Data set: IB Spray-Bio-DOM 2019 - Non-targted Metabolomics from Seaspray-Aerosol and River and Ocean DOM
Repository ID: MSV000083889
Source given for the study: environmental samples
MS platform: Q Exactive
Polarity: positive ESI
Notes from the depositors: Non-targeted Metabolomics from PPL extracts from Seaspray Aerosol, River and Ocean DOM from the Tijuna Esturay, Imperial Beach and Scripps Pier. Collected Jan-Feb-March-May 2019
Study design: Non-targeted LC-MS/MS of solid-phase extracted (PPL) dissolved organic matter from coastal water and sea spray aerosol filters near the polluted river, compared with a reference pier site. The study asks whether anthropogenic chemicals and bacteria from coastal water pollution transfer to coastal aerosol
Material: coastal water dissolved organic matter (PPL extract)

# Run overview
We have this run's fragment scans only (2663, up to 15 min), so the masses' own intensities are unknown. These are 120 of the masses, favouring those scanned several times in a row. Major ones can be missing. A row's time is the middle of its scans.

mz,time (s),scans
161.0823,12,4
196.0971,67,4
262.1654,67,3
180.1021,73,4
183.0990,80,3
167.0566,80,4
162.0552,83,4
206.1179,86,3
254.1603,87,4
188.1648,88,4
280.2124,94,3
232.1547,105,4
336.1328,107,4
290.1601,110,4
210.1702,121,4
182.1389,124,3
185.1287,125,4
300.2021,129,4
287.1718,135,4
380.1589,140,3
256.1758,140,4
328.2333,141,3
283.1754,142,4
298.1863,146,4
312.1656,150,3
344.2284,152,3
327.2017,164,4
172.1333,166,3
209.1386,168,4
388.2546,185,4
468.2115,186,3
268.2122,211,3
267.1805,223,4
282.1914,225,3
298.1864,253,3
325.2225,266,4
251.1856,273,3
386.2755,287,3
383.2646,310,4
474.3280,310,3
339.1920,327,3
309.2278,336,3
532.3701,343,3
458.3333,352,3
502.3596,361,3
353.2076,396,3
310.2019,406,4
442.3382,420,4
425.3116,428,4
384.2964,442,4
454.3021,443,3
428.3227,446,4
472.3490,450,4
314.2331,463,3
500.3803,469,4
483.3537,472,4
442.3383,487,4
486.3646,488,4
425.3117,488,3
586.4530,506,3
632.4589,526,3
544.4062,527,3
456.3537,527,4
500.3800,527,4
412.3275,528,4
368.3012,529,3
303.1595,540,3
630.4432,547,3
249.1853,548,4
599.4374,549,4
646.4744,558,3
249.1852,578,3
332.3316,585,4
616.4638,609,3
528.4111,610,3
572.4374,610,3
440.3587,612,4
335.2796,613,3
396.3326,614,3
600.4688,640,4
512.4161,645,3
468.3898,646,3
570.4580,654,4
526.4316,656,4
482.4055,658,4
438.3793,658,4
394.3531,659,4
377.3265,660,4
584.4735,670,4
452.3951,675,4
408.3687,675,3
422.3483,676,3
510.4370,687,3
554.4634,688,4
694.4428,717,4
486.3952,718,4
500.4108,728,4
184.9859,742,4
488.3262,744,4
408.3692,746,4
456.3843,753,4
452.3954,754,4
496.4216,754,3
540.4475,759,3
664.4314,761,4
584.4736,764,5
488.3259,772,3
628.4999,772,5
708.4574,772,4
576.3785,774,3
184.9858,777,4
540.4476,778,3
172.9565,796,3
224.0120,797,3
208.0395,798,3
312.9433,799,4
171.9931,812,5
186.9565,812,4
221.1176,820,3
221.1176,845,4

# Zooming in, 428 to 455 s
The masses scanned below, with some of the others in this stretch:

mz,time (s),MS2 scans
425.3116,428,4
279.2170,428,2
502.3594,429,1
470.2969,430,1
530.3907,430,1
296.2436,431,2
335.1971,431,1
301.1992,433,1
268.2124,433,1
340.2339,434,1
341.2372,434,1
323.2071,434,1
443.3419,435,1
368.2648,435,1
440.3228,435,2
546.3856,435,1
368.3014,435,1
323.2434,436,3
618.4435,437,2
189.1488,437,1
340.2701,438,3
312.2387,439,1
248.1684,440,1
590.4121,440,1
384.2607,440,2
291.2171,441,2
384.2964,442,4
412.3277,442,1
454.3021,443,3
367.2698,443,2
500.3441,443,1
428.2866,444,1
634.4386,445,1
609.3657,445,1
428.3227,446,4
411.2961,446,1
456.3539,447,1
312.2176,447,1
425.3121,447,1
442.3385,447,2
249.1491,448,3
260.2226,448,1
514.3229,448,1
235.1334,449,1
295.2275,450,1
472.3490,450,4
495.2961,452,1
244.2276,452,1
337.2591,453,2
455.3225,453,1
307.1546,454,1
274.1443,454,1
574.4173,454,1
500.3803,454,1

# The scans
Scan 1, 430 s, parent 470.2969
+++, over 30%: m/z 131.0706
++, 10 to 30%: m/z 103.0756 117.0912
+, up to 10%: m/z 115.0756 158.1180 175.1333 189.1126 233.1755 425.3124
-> Likely formula C21H40O10 ([M+NH4]+, ion C21H44NO10+). (p = 0.71).
Peak formulas, by exact mass: 103.0756 C5H11O2+; 115.0756 C6H11O2+; 117.0912 C6H13O2+; 131.0706 C6H11O3+; 175.1333 C9H19O3+; 189.1126 C9H17O4+

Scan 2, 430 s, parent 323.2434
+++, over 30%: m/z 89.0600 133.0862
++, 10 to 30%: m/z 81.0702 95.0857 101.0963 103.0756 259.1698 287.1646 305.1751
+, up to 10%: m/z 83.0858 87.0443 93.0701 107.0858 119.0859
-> Best ion formula, uncertain: C16H35O6+. (p = 0.56).
Peak formulas, by exact mass: 81.0702 C6H9+; 83.0858 C6H11+; 87.0443 C4H7O2+; 89.0600 C4H9O2+; 93.0701 C7H9+; 95.0857 C7H11+; 101.0963 C6H13O+; 103.0756 C5H11O2+; 107.0858 C8H11+; 119.0859 C9H11+

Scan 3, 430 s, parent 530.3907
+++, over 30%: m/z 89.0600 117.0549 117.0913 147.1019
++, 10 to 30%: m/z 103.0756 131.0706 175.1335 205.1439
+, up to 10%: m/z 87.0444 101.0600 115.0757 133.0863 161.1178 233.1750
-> Likely formula C25H52O10 ([M+NH4]+, ion C25H56NO10+). (p = 0.93). Likely class: Organooxygen compounds.
Peak formulas, by exact mass: 87.0444 C4H7O2+; 89.0600 C4H9O2+; 101.0600 C5H9O2+; 103.0756 C5H11O2+; 115.0757 C6H11O2+; 117.0549 C5H9O3+; 117.0913 C6H13O2+; 131.0706 C6H11O3+; 147.1019 C7H15O3+; 161.1178 C8H17O3+; 175.1335 C9H19O3+; 205.1439 C10H21O4+; 233.1750 C12H25O4+

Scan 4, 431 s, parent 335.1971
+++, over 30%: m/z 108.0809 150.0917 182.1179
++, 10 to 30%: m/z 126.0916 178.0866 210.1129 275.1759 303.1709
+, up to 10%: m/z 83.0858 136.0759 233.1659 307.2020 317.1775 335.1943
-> Composition C18H27N2O4+; not identified further. (p = 0.94).
Peak formulas, by exact mass: 83.0858 C6H11+; 108.0809 C7H10N+; 126.0916 C7H12NO+; 136.0759 C8H10NO+; 150.0917 C9H12NO+; 178.0866 C10H12NO2+; 182.1179 C10H16NO2+; 210.1129 C11H16NO3+; 275.1759 C16H23N2O2+; 303.1709 C17H23N2O3+; 307.2020 C17H27N2O3+; 335.1943 precursor

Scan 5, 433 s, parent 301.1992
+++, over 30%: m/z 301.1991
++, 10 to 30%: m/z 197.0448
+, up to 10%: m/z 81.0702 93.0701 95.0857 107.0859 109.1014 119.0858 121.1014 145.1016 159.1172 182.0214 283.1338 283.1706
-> Likely formula C14H30O5 ([M+Na]+, ion C14H30NaO5+). Another ion of the same compound would help confirm this. (p = 0.80).
Peak formulas, by exact mass: 81.0702 C6H9+; 93.0701 C7H9+; 95.0857 C7H11+; 107.0859 C8H11+; 109.1014 C8H13+; 119.0858 C9H11+; 121.1014 C9H13+; 145.1016 C11H13+; 159.1172 C12H15+; 301.1991 precursor

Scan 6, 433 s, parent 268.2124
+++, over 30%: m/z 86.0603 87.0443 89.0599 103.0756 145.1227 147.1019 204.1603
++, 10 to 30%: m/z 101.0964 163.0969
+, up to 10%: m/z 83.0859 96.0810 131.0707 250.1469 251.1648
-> Composition C12H30NO5+; not identified further. (p = 0.97). Likely class: Organooxygen compounds.
Peak formulas, by exact mass: 83.0859 C6H11+; 87.0443 C4H7O2+; 89.0599 C4H9O2+; 101.0964 C6H13O+; 103.0756 C5H11O2+; 131.0707 C6H11O3+; 145.1227 C8H17O2+; 147.1019 C7H15O3+; 204.1603 C10H22NO3+

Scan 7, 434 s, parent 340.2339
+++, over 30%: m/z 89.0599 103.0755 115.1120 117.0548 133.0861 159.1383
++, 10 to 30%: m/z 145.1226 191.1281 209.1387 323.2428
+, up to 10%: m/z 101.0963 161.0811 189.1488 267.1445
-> Likely formula C15H30O7 ([M+NH4]+, ion C15H34NO7+). (p = 0.88).
Peak formulas, by exact mass: 89.0599 C4H9O2+; 101.0963 C6H13O+; 103.0755 C5H11O2+; 115.1120 C7H15O+; 117.0548 C5H9O3+; 145.1226 C8H17O2+; 159.1383 C9H19O2+; 161.0811 C7H13O4+; 189.1488 C10H21O3+; 191.1281 C9H19O4+; 209.1387 C9H21O5+; 267.1445 C11H23O7+

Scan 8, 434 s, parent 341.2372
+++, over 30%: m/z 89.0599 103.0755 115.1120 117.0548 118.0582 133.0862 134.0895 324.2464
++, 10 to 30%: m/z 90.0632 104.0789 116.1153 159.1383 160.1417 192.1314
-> Likely formula C15H30O7 ([M+NH4]+, ion C15H34NO7+). The selected precursor is its M+1 isotope peak. (p = 0.80)

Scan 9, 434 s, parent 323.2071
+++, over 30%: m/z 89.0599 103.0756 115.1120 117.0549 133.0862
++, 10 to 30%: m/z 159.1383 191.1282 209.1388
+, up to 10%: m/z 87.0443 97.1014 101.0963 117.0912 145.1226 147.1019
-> Appears at about the same time as scan 7, and the two masses fit one molecule, C15H30O7, as [M+NH4]+ there and [M+H]+ here. The ion is then C15H31O7+.
Ranked candidates for C15H30O7 [M+H]+: CCCCOCCOCCOCCOCCOCC(=O)OC 0.47; CCCCOCCOCCOCCOCCOCCC(=O)O 0.03; none of these 0.50
Peak formulas, by exact mass: 87.0443 C4H7O2+; 89.0599 C4H9O2+; 101.0963 C6H13O+; 103.0756 C5H11O2+; 115.1120 C7H15O+; 117.0549 C5H9O3+; 159.1383 C9H19O2+; 191.1282 C9H19O4+; 209.1388 C9H21O5+

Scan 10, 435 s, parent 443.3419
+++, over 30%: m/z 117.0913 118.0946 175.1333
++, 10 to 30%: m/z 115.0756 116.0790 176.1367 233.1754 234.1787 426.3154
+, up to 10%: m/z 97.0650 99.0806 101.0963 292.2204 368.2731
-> Neutral losses: NH3 to 426.3154. Small ions: 117.0913 C6H13O2+, 115.0756 C6H11O2+, 101.0963 C6H13O+, 99.0806 C6H11O+, 97.0650 C6H9O+.

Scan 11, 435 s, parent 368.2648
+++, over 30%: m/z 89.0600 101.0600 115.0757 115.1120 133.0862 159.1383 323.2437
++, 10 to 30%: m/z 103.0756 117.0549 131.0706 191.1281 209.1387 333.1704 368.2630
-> Likely formula C17H34O7 ([M+NH4]+, ion C17H38NO7+). (p = 0.88).
Peak formulas, by exact mass: 89.0600 C4H9O2+; 101.0600 C5H9O2+; 103.0756 C5H11O2+; 115.0757 C6H11O2+; 115.1120 C7H15O+; 117.0549 C5H9O3+; 131.0706 C6H11O3+; 159.1383 C9H19O2+; 191.1281 C9H19O4+; 209.1387 C9H21O5+; 323.2437 C16H35O6+; 368.2630 precursor

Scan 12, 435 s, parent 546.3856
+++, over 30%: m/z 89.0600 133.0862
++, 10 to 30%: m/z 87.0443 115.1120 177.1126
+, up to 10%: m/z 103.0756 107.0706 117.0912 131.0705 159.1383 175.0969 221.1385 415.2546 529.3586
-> Likely formula C25H52O11 ([M+NH4]+, ion C25H56NO11+). (p = 0.98). Likely class: Organooxygen compounds.
Ranked candidates for C25H52O11 [M+NH4]+: CCCCCOCCOCCOCCOCCOCCOCCOCCOCCOCCOCCO 0.22; CC(C)CCOCCOCCOCCOCCOCCOCCOCCOCCOCCOCCO 0.19; CCC(C)COCCOCCOCCOCCOCCOCCOCCOCCOCCOCCO 0.17; none of these 0.42
Peak formulas, by exact mass: 87.0443 C4H7O2+; 89.0600 C4H9O2+; 103.0756 C5H11O2+; 115.1120 C7H15O+; 131.0705 C6H11O3+; 159.1383 C9H19O2+; 177.1126 C8H17O4+; 415.2546 C18H39O10+

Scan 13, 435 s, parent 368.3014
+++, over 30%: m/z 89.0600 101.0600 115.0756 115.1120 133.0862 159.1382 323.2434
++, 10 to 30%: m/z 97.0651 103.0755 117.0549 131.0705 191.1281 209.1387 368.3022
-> Likely formula C18H38O6 ([M+NH4]+, ion C18H42NO6+). A better scan would help confirm this. (p = 0.76).
Peak formulas, by exact mass: 89.0600 C4H9O2+; 97.0651 C6H9O+; 101.0600 C5H9O2+; 103.0755 C5H11O2+; 115.0756 C6H11O2+; 115.1120 C7H15O+; 117.0549 C5H9O3+; 131.0705 C6H11O3+; 159.1382 C9H19O2+; 191.1281 C9H19O4+; 209.1387 C9H21O5+; 323.2434 C16H35O6+; 368.3022 precursor

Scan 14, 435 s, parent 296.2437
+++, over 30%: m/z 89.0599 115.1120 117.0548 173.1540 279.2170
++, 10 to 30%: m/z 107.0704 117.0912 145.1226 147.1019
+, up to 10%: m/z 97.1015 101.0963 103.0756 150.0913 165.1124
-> Appears at about the same time as scan 5, and the two masses fit one molecule, C14H30O5, as [M+Na]+ there and [M+NH4]+ here. That would make the ion C14H34NO5+.
Ranked candidates for C14H30O5 [M+NH4]+: CCCCOCCCOCCCOCCOCCO (in silico) 0.10; CCCCOCC(C)OCC(C)OCCOCCO (in silico) 0.03; none of these 0.87
Peak formulas, by exact mass: 89.0599 C4H9O2+; 97.1015 C7H13+; 101.0963 C6H13O+; 103.0756 C5H11O2+; 107.0704 C4H11O3+; 115.1120 C7H15O+; 117.0548 C5H9O3+; 117.0912 C6H13O2+; 145.1226 C8H17O2+; 147.1019 C7H15O3+; 165.1124 C7H17O4+; 279.2170 C14H31O5+

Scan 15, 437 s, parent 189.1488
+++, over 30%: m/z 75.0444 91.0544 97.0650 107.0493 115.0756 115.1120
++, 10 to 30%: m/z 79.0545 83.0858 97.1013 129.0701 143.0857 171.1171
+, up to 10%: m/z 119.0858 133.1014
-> Likely formula C10H20O3 ([M+H]+, ion C10H21O3+). (p = 0.78).
Peak formulas, by exact mass: 75.0444 C3H7O2+; 79.0545 C6H7+; 83.0858 C6H11+; 91.0544 C7H7+; 97.0650 C6H9O+; 97.1013 C7H13+; 115.0756 C6H11O2+; 115.1120 C7H15O+; 119.0858 C9H11+

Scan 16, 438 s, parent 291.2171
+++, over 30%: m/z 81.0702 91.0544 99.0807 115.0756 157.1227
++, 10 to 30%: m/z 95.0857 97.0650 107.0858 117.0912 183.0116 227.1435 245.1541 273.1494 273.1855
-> Best ion formula, uncertain: C15H31O5+. (p = 0.59).
Peak formulas, by exact mass: 81.0702 C6H9+; 91.0544 C7H7+; 95.0857 C7H11+; 97.0650 C6H9O+; 99.0807 C6H11O+; 107.0858 C8H11+; 115.0756 C6H11O2+; 117.0912 C6H13O2+; 157.1227 C9H17O2+

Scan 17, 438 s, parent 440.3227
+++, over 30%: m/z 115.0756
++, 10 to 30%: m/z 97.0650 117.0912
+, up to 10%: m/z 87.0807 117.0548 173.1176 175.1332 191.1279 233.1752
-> Likely formula C21H42O8 ([M+NH4]+, ion C21H46NO8+). (p = 0.99). Likely class: Organooxygen compounds.
Ranked candidates for C21H42O8 [M+NH4]+: CC(O)COC(C)COC(C)COC(C)COC(C)COC(C)COCC1CO1 (in silico) 0.13; none of these 0.87
Peak formulas, by exact mass: 97.0650 C6H9O+; 115.0756 C6H11O2+; 117.0912 C6H13O2+; 173.1176 C9H17O3+; 175.1332 C9H19O3+

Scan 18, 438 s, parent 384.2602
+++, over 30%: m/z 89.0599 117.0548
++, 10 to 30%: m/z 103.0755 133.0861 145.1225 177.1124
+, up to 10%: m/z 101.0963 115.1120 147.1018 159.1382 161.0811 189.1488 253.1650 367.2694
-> [M+NH4]+ of C17H34O8, probably CCCCOCCOCCOCCOCCOCCOCC(=O)OC. (p = 0.73).
Ranked candidates for C17H34O8 [M+NH4]+: CCCCOCCOCCOCCOCCOCCOCC(=O)OC 0.73; none of these 0.27
Peak formulas, by exact mass: 89.0599 C4H9O2+; 101.0963 C6H13O+; 103.0755 C5H11O2+; 115.1120 C7H15O+; 117.0548 C5H9O3+; 145.1225 C8H17O2+; 147.1018 C7H15O3+; 159.1382 C9H19O2+; 161.0811 C7H13O4+; 177.1124 C8H17O4+; 189.1488 C10H21O3+; 253.1650 C11H25O6+

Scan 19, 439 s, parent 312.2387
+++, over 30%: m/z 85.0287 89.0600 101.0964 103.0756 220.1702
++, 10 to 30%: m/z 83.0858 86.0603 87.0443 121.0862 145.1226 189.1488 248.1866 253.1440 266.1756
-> Likely formula C14H30O6 ([M+NH4]+, ion C14H34NO6+). (p = 0.93).
Ranked candidates for C14H30O6 [M+NH4]+: 1-[2-[2-[2-(2,2-dimethoxyethoxy)ethoxy]ethoxy]ethoxy]butane, CCCCOCCOCCOCCOCC(OC)OC 0.18; none of these 0.82
Peak formulas, by exact mass: 83.0858 C6H11+; 85.0287 C4H5O2+; 87.0443 C4H7O2+; 89.0600 C4H9O2+; 101.0964 C6H13O+; 103.0756 C5H11O2+; 121.0862 C5H13O3+; 145.1226 C8H17O2+; 248.1866 C12H26NO4+

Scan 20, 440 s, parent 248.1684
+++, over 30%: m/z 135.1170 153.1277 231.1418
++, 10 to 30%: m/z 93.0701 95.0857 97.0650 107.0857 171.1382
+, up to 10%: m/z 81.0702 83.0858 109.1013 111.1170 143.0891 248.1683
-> Composition C12H26NO2S+; not identified further. (p = 0.98).
Peak formulas, by exact mass: 81.0702 C6H9+; 83.0858 C6H11+; 93.0701 C7H9+; 95.0857 C7H11+; 97.0650 C6H9O+; 107.0857 C8H11+; 109.1013 C8H13+; 111.1170 C8H15+; 135.1170 C10H15+; 143.0891 C8H15S+; 153.1277 C10H17O+; 171.1382 C10H19O2+; 231.1418 C12H23O2S+; 248.1683 precursor

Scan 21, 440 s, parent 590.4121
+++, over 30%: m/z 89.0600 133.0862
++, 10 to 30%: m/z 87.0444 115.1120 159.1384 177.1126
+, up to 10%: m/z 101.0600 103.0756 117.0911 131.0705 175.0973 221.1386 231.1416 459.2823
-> Likely formula C27H56O12 ([M+NH4]+, ion C27H60NO12+). (p = 0.75). Likely class: Organooxygen compounds.
Ranked candidates for C27H56O12 [M+NH4]+: CC(CO)OCC(C)OCC(C)OCC(C)OCC(C)OCCOCCOCCOCCOCCOCCO (in silico) 0.13; CCC(C)COCCOCCOCCOCCOCCOCCOCCOCCOCCOCCOCCO 0.07; CCCCCOCCOCCOCCOCCOCCOCCOCCOCCOCCOCCOCCO 0.03; none of these 0.77
Peak formulas, by exact mass: 87.0444 C4H7O2+; 89.0600 C4H9O2+; 103.0756 C5H11O2+; 115.1120 C7H15O+; 131.0705 C6H11O3+; 159.1384 C9H19O2+; 177.1126 C8H17O4+

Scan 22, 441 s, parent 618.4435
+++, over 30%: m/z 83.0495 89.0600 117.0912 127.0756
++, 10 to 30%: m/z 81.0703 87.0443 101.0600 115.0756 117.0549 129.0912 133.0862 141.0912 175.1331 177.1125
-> Likely formula C29H60O12 ([M+NH4]+, ion C29H64NO12+). (p = 0.96).
Peak formulas, by exact mass: 81.0703 C6H9+; 83.0495 C5H7O+; 87.0443 C4H7O2+; 89.0600 C4H9O2+; 101.0600 C5H9O2+; 115.0756 C6H11O2+; 117.0549 C5H9O3+; 117.0912 C6H13O2+; 127.0756 C7H11O2+; 129.0912 C7H13O2+; 141.0912 C8H13O2+; 175.1331 C9H19O3+; 177.1125 C8H17O4+

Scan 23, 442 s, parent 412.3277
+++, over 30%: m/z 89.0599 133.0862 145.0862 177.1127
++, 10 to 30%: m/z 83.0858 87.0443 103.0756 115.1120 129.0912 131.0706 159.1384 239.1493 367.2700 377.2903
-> Likely formula C20H42O7 ([M+NH4]+, ion C20H46NO7+). (p = 0.91).
Peak formulas, by exact mass: 83.0858 C6H11+; 87.0443 C4H7O2+; 89.0599 C4H9O2+; 103.0756 C5H11O2+; 115.1120 C7H15O+; 129.0912 C7H13O2+; 131.0706 C6H11O3+; 145.0862 C7H13O3+; 159.1384 C9H19O2+; 177.1127 C8H17O4+; 239.1493 C10H23O6+; 367.2700 C18H39O7+; 377.2903 C20H41O6+

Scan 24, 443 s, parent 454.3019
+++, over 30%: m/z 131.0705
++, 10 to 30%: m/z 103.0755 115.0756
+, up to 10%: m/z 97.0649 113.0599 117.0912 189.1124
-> Best ion formula, uncertain: C21H44NO9+. (p = 0.66).
Peak formulas, by exact mass: 103.0755 C5H11O2+; 113.0599 C6H9O2+; 115.0756 C6H11O2+; 131.0705 C6H11O3+; 189.1124 C9H17O4+

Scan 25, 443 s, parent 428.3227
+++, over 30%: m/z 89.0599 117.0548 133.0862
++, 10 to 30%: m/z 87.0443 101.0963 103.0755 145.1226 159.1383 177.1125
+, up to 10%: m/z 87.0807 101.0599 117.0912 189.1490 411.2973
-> Likely formula C20H42O8 ([M+NH4]+, ion C20H46NO8+). (p = 0.93). Likely class: Organooxygen compounds.
Peak formulas, by exact mass: 87.0443 C4H7O2+; 87.0807 C5H11O+; 89.0599 C4H9O2+; 101.0599 C5H9O2+; 101.0963 C6H13O+; 103.0755 C5H11O2+; 117.0548 C5H9O3+; 117.0912 C6H13O2+; 145.1226 C8H17O2+; 159.1383 C9H19O2+; 177.1125 C8H17O4+; 189.1490 C10H21O3+

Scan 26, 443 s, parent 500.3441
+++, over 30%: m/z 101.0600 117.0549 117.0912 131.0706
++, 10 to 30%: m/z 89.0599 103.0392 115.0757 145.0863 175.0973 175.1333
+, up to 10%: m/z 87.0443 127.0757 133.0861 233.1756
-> Likely formula C23H46O10 ([M+NH4]+, ion C23H50NO10+). (p = 0.95).
Peak formulas, by exact mass: 87.0443 C4H7O2+; 89.0599 C4H9O2+; 101.0600 C5H9O2+; 103.0392 C4H7O3+; 115.0757 C6H11O2+; 117.0549 C5H9O3+; 117.0912 C6H13O2+; 127.0757 C7H11O2+; 131.0706 C6H11O3+; 145.0863 C7H13O3+; 175.0973 C8H15O4+; 175.1333 C9H19O3+; 233.1756 C12H25O4+

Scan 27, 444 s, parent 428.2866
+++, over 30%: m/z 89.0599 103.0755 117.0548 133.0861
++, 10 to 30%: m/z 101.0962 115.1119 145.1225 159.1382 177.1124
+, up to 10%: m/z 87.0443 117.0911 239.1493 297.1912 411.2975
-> Best ion formula, uncertain: C19H42NO9+. Another ion of the same compound would help confirm this. (p = 0.87).
Peak formulas, by exact mass: 87.0443 C4H7O2+; 89.0599 C4H9O2+; 101.0962 C6H13O+; 103.0755 C5H11O2+; 115.1119 C7H15O+; 117.0548 C5H9O3+; 117.0911 C6H13O2+; 145.1225 C8H17O2+; 159.1382 C9H19O2+; 177.1124 C8H17O4+; 239.1493 C10H23O6+; 297.1912 C13H29O7+

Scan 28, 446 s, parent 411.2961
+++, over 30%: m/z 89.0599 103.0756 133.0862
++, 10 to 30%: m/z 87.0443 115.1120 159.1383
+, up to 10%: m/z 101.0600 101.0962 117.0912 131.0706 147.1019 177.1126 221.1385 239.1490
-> Appears at about the same time as scan 25, and together they fit one molecule, C20H42O8, as [M+NH4]+ there and [M+H]+ here. That would make the ion C20H43O8+.
Peak formulas, by exact mass: 87.0443 C4H7O2+; 89.0599 C4H9O2+; 103.0756 C5H11O2+; 115.1120 C7H15O+; 117.0912 C6H13O2+; 159.1383 C9H19O2+; 177.1126 C8H17O4+

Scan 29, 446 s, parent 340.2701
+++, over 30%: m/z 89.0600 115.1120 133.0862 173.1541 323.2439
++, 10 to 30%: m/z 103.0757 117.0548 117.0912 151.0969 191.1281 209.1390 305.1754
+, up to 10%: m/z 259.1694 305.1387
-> Likely formula C16H34O6 ([M+NH4]+, ion C16H38NO6+). (p = 0.99). Likely class: Organooxygen compounds.
Peak formulas, by exact mass: 89.0600 C4H9O2+; 103.0757 C5H11O2+; 115.1120 C7H15O+; 117.0548 C5H9O3+; 117.0912 C6H13O2+; 151.0969 C6H15O4+; 173.1541 C10H21O2+; 209.1390 C9H21O5+; 323.2439 C16H35O6+

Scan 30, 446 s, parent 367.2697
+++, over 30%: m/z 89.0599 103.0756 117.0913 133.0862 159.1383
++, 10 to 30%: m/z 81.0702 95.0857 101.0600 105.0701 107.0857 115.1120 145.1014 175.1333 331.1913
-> Likely formula C18H38O7 ([M+H]+, ion C18H39O7+). (p = 0.90). Likely class: Organooxygen compounds.
Peak formulas, by exact mass: 81.0702 C6H9+; 89.0599 C4H9O2+; 95.0857 C7H11+; 101.0600 C5H9O2+; 103.0756 C5H11O2+; 105.0701 C8H9+; 107.0857 C8H11+; 115.1120 C7H15O+; 117.0913 C6H13O2+; 145.1014 C11H13+; 159.1383 C9H19O2+; 175.1333 C9H19O3+

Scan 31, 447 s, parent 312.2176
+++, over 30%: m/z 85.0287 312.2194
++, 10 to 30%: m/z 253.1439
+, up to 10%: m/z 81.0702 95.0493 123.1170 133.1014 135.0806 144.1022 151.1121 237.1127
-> Level 3: CAR 10:2 | C17H29NO4 | [M+H]+.
Peak formulas, by exact mass: 81.0702 C6H9+; 85.0287 C4H5O2+; 95.0493 C6H7O+; 123.1170 C9H15+; 151.1121 C10H15O+; 253.1439 C14H21O4+; 312.2194 precursor

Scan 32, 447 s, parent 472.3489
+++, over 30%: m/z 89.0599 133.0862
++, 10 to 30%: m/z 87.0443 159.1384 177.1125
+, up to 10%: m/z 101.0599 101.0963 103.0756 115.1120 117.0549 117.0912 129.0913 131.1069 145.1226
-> Likely formula C22H46O9 ([M+NH4]+, ion C22H50NO9+). (p = 0.97). Likely class: Organooxygen compounds.
Peak formulas, by exact mass: 87.0443 C4H7O2+; 89.0599 C4H9O2+; 101.0599 C5H9O2+; 101.0963 C6H13O+; 103.0756 C5H11O2+; 115.1120 C7H15O+; 117.0549 C5H9O3+; 117.0912 C6H13O2+; 129.0913 C7H13O2+; 131.1069 C7H15O2+; 145.1226 C8H17O2+; 159.1384 C9H19O2+; 177.1125 C8H17O4+

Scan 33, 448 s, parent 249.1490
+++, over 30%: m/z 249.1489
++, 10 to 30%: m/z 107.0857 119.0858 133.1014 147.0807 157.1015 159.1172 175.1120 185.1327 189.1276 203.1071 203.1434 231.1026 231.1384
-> Likely formula C15H20O3 ([M+H]+, ion C15H21O3+). (p = 0.77).
Peak formulas, by exact mass: 107.0857 C8H11+; 119.0858 C9H11+; 147.0807 C10H11O+; 157.1015 C12H13+; 159.1172 C12H15+; 175.1120 C12H15O+; 185.1327 C14H17+; 189.1276 C13H17O+; 203.1071 C13H15O2+; 203.1434 C14H19O+; 231.1384 C15H19O2+; 249.1489 precursor

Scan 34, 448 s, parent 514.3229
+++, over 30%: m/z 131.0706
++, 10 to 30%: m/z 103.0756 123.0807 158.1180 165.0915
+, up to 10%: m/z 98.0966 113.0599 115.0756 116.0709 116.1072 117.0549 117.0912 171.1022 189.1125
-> Composition C23H48NO11+; not identified further. (p = 0.92).
Peak formulas, by exact mass: 103.0756 C5H11O2+; 113.0599 C6H9O2+; 117.0549 C5H9O3+; 117.0912 C6H13O2+; 123.0807 C8H11O+; 131.0706 C6H11O3+; 158.1180 C8H16NO2+; 165.0915 C10H13O2+; 189.1125 C9H17O4+

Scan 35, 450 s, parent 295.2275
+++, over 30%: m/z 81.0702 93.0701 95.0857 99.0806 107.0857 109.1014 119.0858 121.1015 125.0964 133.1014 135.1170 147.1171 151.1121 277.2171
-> Composition C18H31O3+; not identified further. (p = 1.00).
Peak formulas, by exact mass: 81.0702 C6H9+; 93.0701 C7H9+; 95.0857 C7H11+; 99.0806 C6H11O+; 107.0857 C8H11+; 109.1014 C8H13+; 119.0858 C9H11+; 121.1015 C9H13+; 125.0964 C8H13O+; 135.1170 C10H15+; 147.1171 C11H15+; 151.1121 C10H15O+; 277.2171 C18H29O2+

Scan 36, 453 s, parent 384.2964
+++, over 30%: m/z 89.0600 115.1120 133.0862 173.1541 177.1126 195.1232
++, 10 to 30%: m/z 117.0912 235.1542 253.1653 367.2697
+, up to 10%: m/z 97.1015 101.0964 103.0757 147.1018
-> Comes out with scan 30, and together they fit one molecule, C18H38O7, as [M+H]+ there and [M+NH4]+ here. The ion is then C18H42NO7+.
Peak formulas, by exact mass: 89.0600 C4H9O2+; 97.1015 C7H13+; 101.0964 C6H13O+; 103.0757 C5H11O2+; 115.1120 C7H15O+; 117.0912 C6H13O2+; 147.1018 C7H15O3+; 173.1541 C10H21O2+; 177.1126 C8H17O4+; 195.1232 C8H19O5+; 253.1653 C11H25O6+; 367.2697 C18H39O7+

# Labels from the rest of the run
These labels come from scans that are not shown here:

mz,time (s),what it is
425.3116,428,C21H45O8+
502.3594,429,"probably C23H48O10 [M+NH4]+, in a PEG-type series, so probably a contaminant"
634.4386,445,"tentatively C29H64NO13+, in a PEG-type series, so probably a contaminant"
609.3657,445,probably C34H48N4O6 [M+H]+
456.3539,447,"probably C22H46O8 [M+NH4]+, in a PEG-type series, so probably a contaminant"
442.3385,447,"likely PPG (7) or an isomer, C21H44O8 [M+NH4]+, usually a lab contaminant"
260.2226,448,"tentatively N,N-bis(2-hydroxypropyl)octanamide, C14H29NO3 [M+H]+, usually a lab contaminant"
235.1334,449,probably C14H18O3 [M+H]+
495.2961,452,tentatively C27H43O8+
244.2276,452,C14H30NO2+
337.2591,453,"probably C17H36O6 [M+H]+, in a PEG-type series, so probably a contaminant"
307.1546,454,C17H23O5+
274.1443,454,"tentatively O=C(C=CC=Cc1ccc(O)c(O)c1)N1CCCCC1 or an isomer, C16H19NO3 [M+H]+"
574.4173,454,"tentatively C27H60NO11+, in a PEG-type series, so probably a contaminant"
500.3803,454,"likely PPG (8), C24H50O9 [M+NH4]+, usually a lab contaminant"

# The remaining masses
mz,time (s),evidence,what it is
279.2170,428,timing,"probably [M+H]+ of the molecule that gives 296.2436 (C14H30O5), in a PEG-type series, so probably a contaminant"
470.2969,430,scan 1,probably C21H40O10 [M+NH4]+
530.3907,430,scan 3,"probably C25H52O10 [M+NH4]+, in a PEG-type series, so probably a contaminant"
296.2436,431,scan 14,"probably C14H30O5 [M+NH4]+, in a PEG-type series, so probably a contaminant"
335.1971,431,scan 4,C18H27N2O4+
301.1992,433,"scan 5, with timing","probably [M+Na]+ of the molecule that gives 296.2436 (C14H30O5), in a PEG-type series, so probably a contaminant"
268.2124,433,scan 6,C12H30NO5+
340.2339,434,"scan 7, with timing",probably [M+NH4]+ of the molecule that gives 323.2071 (C15H30O7)
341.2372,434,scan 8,perhaps an isotope peak of C15H34NO7+
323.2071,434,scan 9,probably C15H30O7 [M+H]+
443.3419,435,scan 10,no label
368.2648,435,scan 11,probably C17H34O7 [M+NH4]+
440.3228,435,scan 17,probably C21H42O8 [M+NH4]+
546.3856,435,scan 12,"probably C25H52O11 [M+NH4]+, in a PEG-type series, so probably a contaminant"
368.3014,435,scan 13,"probably C18H38O6 [M+NH4]+, in a PEG-type series, so probably a contaminant"
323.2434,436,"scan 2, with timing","probably [M+H]+ of the molecule that gives 340.2701 (C16H34O6), in a PEG-type series, so probably a contaminant"
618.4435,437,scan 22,"probably C29H60O12 [M+NH4]+, in a PEG-type series, so probably a contaminant"
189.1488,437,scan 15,probably C10H20O3 [M+H]+
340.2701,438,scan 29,"probably C16H34O6 [M+NH4]+, in a PEG-type series, so probably a contaminant"
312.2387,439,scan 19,probably C14H30O6 [M+NH4]+
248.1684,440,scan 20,C12H26NO2S+
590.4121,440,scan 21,"probably C27H56O12 [M+NH4]+, in a PEG-type series, so probably a contaminant"
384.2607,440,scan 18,"likely CCCCOCCOCCOCCOCCOCCOCC(=O)OC, C17H34O8 [M+NH4]+, usually a lab contaminant"
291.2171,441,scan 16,tentatively C15H31O5+
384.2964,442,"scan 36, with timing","probably [M+NH4]+ of the molecule that gives 367.2698 (C18H38O7), in a PEG-type series, so probably a contaminant"
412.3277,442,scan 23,"probably C20H42O7 [M+NH4]+, in a PEG-type series, so probably a contaminant"
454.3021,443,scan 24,tentatively C21H44NO9+
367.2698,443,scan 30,"probably C18H38O7 [M+H]+, in a PEG-type series, so probably a contaminant"
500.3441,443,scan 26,probably C23H46O10 [M+NH4]+
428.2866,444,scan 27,tentatively C19H42NO9+
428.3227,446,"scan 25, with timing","probably [M+NH4]+ of the molecule that gives 411.2961 (C20H42O8), in a PEG-type series, so probably a contaminant"
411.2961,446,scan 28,"probably C20H42O8 [M+H]+, in a PEG-type series, so probably a contaminant"
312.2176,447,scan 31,"CAR 10:2, C17H29NO4 [M+H]+"
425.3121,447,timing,"probably [M+H]+ of the molecule that gives 442.3385 (likely PPG (7) or an isomer), usually a lab contaminant"
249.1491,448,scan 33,probably C15H20O3 [M+H]+
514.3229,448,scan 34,C23H48NO11+
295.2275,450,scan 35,C18H31O3+
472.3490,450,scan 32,"probably C22H46O9 [M+NH4]+, in a PEG-type series, so probably a contaminant"
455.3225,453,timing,"probably [M+H]+ of the molecule that gives 472.3490 (C22H46O9), in a PEG-type series, so probably a contaminant"

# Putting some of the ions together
- At 431 s, 3 masses probably come from one molecule, C14H30O5, in a PEG-type series, so probably a contaminant: 296.2436 [M+NH4]+, 279.2170 [M+H]+ and 301.1992 [M+Na]+.
- At 434 s, 2 masses probably come from one molecule, C15H30O7: 323.2071 [M+H]+ and 340.2339 [M+NH4]+.
- At 438 s, 2 masses probably come from one molecule, C16H34O6, in a PEG-type series, so probably a contaminant: 340.2701 [M+NH4]+ and 323.2434 [M+H]+.
- At 443 s, 2 masses probably come from one molecule, C18H38O7, in a PEG-type series, so probably a contaminant: 367.2698 [M+H]+ and 384.2964 [M+NH4]+.
- At 446 s, 2 masses probably come from one molecule, C20H42O8, in a PEG-type series, so probably a contaminant: 411.2961 [M+H]+ and 428.3227 [M+NH4]+.
- At 447 s, 2 masses probably come from one molecule, likely PPG (7) or an isomer (C21H44O8), usually a lab contaminant: 442.3385 [M+NH4]+ and 425.3121 [M+H]+.
- At 450 s, 2 masses probably come from one molecule, C22H46O9, in a PEG-type series, so probably a contaminant: 472.3490 [M+NH4]+ and 455.3225 [M+H]+.